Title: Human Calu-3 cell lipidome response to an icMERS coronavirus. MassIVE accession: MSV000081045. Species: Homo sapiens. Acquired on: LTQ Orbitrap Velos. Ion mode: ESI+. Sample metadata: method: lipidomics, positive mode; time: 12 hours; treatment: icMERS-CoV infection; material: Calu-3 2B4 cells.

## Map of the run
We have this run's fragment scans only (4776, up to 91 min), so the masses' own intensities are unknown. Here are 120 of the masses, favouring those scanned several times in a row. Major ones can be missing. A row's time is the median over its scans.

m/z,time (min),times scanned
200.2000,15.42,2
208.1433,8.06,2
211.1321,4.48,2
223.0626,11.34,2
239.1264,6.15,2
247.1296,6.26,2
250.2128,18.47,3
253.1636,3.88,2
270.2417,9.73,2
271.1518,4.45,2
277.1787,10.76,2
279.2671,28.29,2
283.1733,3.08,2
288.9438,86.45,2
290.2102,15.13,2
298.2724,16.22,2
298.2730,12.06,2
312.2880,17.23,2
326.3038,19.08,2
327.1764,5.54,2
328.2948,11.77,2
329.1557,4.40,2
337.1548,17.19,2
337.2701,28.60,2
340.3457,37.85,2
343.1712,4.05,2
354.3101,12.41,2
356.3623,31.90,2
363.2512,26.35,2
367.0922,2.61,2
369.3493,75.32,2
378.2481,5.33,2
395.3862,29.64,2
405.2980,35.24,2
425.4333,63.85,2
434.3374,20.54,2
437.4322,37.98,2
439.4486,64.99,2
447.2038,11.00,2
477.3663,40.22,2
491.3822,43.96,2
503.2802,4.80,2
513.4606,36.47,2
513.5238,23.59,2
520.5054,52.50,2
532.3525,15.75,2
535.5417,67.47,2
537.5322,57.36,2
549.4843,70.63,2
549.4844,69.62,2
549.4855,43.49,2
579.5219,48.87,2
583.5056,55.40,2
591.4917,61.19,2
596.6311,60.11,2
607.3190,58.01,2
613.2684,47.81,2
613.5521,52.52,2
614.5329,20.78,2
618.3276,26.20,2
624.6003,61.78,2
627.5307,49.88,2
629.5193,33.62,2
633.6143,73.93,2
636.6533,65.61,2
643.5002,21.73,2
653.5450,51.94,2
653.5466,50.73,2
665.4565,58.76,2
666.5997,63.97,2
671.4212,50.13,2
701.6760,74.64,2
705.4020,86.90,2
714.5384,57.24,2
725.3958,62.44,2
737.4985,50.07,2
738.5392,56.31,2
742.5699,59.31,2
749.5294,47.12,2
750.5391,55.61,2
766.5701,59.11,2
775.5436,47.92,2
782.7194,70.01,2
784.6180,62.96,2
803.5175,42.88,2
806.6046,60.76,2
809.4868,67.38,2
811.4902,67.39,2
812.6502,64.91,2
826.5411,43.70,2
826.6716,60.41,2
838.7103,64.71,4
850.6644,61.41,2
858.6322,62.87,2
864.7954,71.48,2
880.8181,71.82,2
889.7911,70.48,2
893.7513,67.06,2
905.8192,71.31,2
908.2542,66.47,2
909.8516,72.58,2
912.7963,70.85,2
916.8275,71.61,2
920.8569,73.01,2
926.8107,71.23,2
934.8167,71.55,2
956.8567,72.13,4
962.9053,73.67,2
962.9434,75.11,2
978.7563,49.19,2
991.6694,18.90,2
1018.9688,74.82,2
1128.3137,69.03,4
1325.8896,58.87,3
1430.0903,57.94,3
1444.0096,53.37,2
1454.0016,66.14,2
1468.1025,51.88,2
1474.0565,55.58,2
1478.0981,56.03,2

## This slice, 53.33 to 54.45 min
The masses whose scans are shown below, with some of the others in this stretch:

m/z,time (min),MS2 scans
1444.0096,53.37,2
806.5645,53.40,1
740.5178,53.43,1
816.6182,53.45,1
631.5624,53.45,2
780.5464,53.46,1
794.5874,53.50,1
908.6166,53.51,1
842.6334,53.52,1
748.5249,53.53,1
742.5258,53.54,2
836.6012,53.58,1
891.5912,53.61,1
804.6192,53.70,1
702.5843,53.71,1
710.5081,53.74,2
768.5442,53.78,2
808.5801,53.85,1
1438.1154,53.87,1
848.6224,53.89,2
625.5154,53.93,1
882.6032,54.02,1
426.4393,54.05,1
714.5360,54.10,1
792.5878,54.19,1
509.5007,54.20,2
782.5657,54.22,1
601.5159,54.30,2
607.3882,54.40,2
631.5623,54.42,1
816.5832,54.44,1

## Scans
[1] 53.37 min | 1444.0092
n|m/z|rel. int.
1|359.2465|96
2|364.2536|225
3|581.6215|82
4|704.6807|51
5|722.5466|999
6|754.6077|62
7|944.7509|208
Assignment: Composition C82H145N2O14P2+; not identified further. This ion alone may not settle the call. Much of the strong signal is not assigned to this ion.

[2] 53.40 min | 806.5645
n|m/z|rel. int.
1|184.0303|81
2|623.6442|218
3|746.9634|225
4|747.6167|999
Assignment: Best ion formula, uncertain: C46H81NO8P+. Much of the strong signal is not assigned to this ion.

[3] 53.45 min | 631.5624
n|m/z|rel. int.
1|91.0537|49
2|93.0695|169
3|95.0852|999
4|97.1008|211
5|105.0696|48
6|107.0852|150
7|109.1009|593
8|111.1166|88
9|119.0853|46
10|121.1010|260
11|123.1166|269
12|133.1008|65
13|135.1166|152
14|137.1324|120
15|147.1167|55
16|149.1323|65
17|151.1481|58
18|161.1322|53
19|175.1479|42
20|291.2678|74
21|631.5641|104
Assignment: Best ion formula, uncertain: C41H75O4+.
Peaks:
  m/z 91.0537 C7H7+
  m/z 93.0695 C7H9+
  m/z 95.0852 C7H11+
  m/z 97.1008 C7H13+
  m/z 105.0696 C8H9+
  m/z 107.0852 C8H11+
  m/z 109.1009 C8H13+
  m/z 111.1166 C8H15+
  m/z 119.0853 C9H11+
  m/z 121.1010 C9H13+
  m/z 123.1166 C9H15+
  m/z 133.1008 C10H13+
  m/z 135.1166 C10H15+
  m/z 137.1324 C10H17+
  m/z 147.1167 C11H15+
  m/z 149.1323 C11H17+
  m/z 151.1481 C11H19+
  m/z 161.1322 C12H17+
  m/z 175.1479 C13H19+
  m/z 291.2678 C20H35O+
  m/z 631.5641 C41H75O4+ precursor

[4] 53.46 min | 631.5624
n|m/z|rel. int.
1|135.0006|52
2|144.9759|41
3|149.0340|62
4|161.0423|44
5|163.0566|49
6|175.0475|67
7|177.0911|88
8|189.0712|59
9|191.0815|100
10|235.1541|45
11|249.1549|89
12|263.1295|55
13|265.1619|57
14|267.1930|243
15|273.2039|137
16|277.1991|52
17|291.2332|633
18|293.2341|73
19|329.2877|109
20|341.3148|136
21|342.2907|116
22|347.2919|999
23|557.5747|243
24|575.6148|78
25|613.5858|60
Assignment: Best ion formula, uncertain: C41H75O4+. This scan alone may not settle the call.

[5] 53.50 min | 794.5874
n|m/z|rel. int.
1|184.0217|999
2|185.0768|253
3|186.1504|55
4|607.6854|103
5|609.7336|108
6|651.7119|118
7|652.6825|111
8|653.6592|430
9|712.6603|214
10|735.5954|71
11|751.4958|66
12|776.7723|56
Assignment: Best ion formula, uncertain: C42H85NO10P+. This scan alone may not settle the call.

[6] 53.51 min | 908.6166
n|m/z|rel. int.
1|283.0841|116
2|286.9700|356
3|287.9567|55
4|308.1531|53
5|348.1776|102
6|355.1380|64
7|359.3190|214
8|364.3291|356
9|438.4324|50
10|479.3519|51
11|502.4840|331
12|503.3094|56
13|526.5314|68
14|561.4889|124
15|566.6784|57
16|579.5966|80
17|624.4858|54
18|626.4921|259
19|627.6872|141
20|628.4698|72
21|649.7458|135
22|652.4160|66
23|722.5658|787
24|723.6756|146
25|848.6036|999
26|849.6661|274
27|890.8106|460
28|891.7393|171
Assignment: Best ion formula, uncertain: C47H91NO13P+. This scan alone may not settle the call.
Peaks:
  m/z 283.0841 C16H13NO4+•
  m/z 348.1776 C12H31NO8P+
  m/z 355.1380 C17H23O8+
  m/z 359.3190 C24H41NO+•
  m/z 479.3519 C32H47O3+
  m/z 502.4840 C30H64NO4+
  m/z 561.4889 C36H65O4+
  m/z 626.4921 C36H69NO5P+
  m/z 628.4698 C35H67NO6P+
  m/z 652.4160 C32H63NO10P+
  m/z 722.5658 C39H81NO8P+
  m/z 848.6036 C45H87NO11P+

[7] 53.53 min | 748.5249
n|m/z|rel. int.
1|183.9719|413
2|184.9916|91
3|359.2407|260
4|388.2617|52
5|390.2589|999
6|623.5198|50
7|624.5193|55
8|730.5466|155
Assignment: Best ion formula, uncertain: C43H75NO7P+. This scan alone may not settle the call.

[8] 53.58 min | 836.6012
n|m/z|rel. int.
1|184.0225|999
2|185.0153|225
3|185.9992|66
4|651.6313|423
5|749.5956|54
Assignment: Best ion formula, uncertain: C48H85NO8P+. What was isolated is the M+2 isotope of that ion.

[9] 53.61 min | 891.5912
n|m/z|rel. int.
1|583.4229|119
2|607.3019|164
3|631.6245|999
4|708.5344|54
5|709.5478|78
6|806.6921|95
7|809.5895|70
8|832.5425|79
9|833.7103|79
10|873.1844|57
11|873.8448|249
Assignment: Best ion formula, uncertain: C47H88O13P+. This ion alone may not settle the call.

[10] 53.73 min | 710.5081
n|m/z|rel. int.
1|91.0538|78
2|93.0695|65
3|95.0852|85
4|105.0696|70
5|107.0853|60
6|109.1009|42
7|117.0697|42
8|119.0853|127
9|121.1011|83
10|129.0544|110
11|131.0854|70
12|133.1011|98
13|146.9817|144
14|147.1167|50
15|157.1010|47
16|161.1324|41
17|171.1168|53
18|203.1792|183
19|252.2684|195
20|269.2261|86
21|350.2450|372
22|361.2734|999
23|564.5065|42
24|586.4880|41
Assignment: Composition C40H73NO7P+; not identified further. Likely class: Glycerophospholipids.
Peaks:
  m/z 91.0538 C7H7+
  m/z 93.0695 C7H9+
  m/z 95.0852 C7H11+
  m/z 105.0696 C8H9+
  m/z 107.0853 C8H11+
  m/z 109.1009 C8H13+
  m/z 117.0697 C9H9+
  m/z 119.0853 C9H11+
  m/z 121.1011 C9H13+
  m/z 129.0544 C6H9O3+
  m/z 131.0854 C10H11+
  m/z 133.1011 C10H13+
  m/z 147.1167 C11H15+
  m/z 157.1010 C12H13+
  m/z 161.1324 C12H17+
  m/z 171.1168 C13H15+
  m/z 203.1792 C15H23+
  m/z 252.2684 C17H34N+
  m/z 269.2261 C20H29+
  m/z 350.2450 C17H37NO4P+
  m/z 361.2734 C23H37O3+

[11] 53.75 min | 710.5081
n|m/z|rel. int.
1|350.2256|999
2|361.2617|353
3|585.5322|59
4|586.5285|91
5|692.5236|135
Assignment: Composition C40H73NO7P+; not identified further. Likely class: Glycerophospholipids. This scan alone may not settle the call.
Peaks:
  m/z 361.2617 C22H35NO3+•

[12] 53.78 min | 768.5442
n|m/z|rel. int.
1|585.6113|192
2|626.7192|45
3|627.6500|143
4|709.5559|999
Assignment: Best ion formula, uncertain: C41H80NNaO8P+. This scan alone may not settle the call.

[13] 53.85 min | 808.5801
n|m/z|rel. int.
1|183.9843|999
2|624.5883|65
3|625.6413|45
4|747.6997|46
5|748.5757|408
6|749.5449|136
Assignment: Best ion formula, uncertain: C46H83NO8P+. This scan alone may not settle the call. Much of the strong signal is not assigned to this ion.

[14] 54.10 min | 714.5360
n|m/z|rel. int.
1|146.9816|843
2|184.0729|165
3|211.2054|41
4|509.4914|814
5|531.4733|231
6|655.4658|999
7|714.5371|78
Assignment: Probably PC O-30:0, C38H78NO7P, as [M+Na]+.
Peaks:
  m/z 146.9816 C2H5NaO4P+
  m/z 211.2054 C14H27O+
  m/z 509.4914 C33H65O3+
  m/z 531.4733 C33H64NaO3+
  m/z 655.4658 C35H69NaO7P+
  m/z 714.5371 C38H78NNaO7P+ precursor

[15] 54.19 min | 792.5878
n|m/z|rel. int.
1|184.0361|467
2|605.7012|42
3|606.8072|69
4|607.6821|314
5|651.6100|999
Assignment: Best ion formula, uncertain: C46H83NO7P+.

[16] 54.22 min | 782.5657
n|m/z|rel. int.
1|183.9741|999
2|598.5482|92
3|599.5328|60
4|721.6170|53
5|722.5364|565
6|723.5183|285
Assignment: Best ion formula, uncertain: C44H81NO8P+. This scan alone may not settle the call. Much of the strong signal is not assigned to this ion.

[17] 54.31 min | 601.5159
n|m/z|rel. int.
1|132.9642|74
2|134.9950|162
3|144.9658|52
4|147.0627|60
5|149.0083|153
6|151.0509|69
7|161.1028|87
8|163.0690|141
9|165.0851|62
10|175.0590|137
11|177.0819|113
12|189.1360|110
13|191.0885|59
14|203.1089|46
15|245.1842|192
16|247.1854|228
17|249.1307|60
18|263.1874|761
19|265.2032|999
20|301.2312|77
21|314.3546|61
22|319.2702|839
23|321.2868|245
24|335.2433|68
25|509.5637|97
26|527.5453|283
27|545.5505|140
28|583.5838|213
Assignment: Best ion formula, uncertain: C39H69O4+. This scan alone may not settle the call. Much of the strong signal is not assigned to this ion.

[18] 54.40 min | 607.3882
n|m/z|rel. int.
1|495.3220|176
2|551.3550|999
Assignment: Best ion formula, uncertain: C38H56O4P+. This scan alone may not settle the call. Much of the strong signal is not assigned to this ion.

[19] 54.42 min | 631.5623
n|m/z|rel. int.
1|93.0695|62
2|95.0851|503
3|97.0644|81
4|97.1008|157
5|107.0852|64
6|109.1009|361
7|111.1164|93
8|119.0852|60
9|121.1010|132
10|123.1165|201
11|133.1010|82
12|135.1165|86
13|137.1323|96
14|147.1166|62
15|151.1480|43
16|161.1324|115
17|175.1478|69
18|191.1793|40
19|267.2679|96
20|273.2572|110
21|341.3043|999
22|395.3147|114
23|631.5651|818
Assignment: Likely formula C41H76O5 ([M+H-H2O]+, ion C41H75O4+). Likely class: Glycerolipids.
Peaks:
  m/z 93.0695 C7H9+
  m/z 95.0851 C7H11+
  m/z 97.0644 C6H9O+
  m/z 97.1008 C7H13+
  m/z 107.0852 C8H11+
  m/z 109.1009 C8H13+
  m/z 111.1164 C8H15+
  m/z 119.0852 C9H11+
  m/z 121.1010 C9H13+
  m/z 123.1165 C9H15+
  m/z 133.1010 C10H13+
  m/z 135.1165 C10H15+
  m/z 137.1323 C10H17+
  m/z 147.1166 C11H15+
  m/z 151.1480 C11H19+
  m/z 161.1324 C12H17+
  m/z 175.1478 C13H19+
  m/z 191.1793 C14H23+
  m/z 267.2679 C18H35O+
  m/z 273.2572 C20H33+
  m/z 341.3043 C21H41O3+
  m/z 395.3147 C24H43O4+
  m/z 631.5651 C41H75O4+ precursor

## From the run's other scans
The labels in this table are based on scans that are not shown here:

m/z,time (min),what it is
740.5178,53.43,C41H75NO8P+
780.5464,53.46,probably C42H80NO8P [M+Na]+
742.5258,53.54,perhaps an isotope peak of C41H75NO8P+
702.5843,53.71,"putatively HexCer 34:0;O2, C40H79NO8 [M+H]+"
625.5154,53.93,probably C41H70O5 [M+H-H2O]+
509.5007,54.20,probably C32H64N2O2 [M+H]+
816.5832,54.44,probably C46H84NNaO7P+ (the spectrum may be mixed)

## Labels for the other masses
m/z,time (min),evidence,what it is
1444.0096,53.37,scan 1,probably C82H145N2O14P2+ (the spectrum may be mixed)
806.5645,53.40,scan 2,tentatively C46H81NO8P+ (the spectrum may be mixed)
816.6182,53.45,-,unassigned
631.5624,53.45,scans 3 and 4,tentatively C41H75O4+
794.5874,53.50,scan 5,tentatively C42H85NO10P+
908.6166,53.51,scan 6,tentatively C47H91NO13P+
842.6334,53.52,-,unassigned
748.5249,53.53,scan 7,tentatively C43H75NO7P+
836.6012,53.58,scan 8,perhaps an isotope peak of C48H85NO8P+
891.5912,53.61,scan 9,tentatively C47H88O13P+
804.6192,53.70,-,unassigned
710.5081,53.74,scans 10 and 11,C40H73NO7P+
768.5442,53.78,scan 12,tentatively C41H80NNaO8P+
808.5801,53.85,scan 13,tentatively C46H83NO8P+ (the spectrum may be mixed)
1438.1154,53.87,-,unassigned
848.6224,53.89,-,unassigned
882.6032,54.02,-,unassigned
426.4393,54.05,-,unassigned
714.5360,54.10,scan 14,"likely PC O-30:0, C38H78NO7P [M+Na]+"
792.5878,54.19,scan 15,tentatively C46H83NO7P+
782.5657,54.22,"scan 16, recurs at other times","tentatively C44H81NO8P+ (the spectrum may be mixed) (perhaps background, or a peak's tail)"
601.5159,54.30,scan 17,tentatively C39H69O4+ (the spectrum may be mixed)
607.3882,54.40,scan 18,tentatively C38H56O4P+ (the spectrum may be mixed)
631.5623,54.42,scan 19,probably C41H76O5 [M+H-H2O]+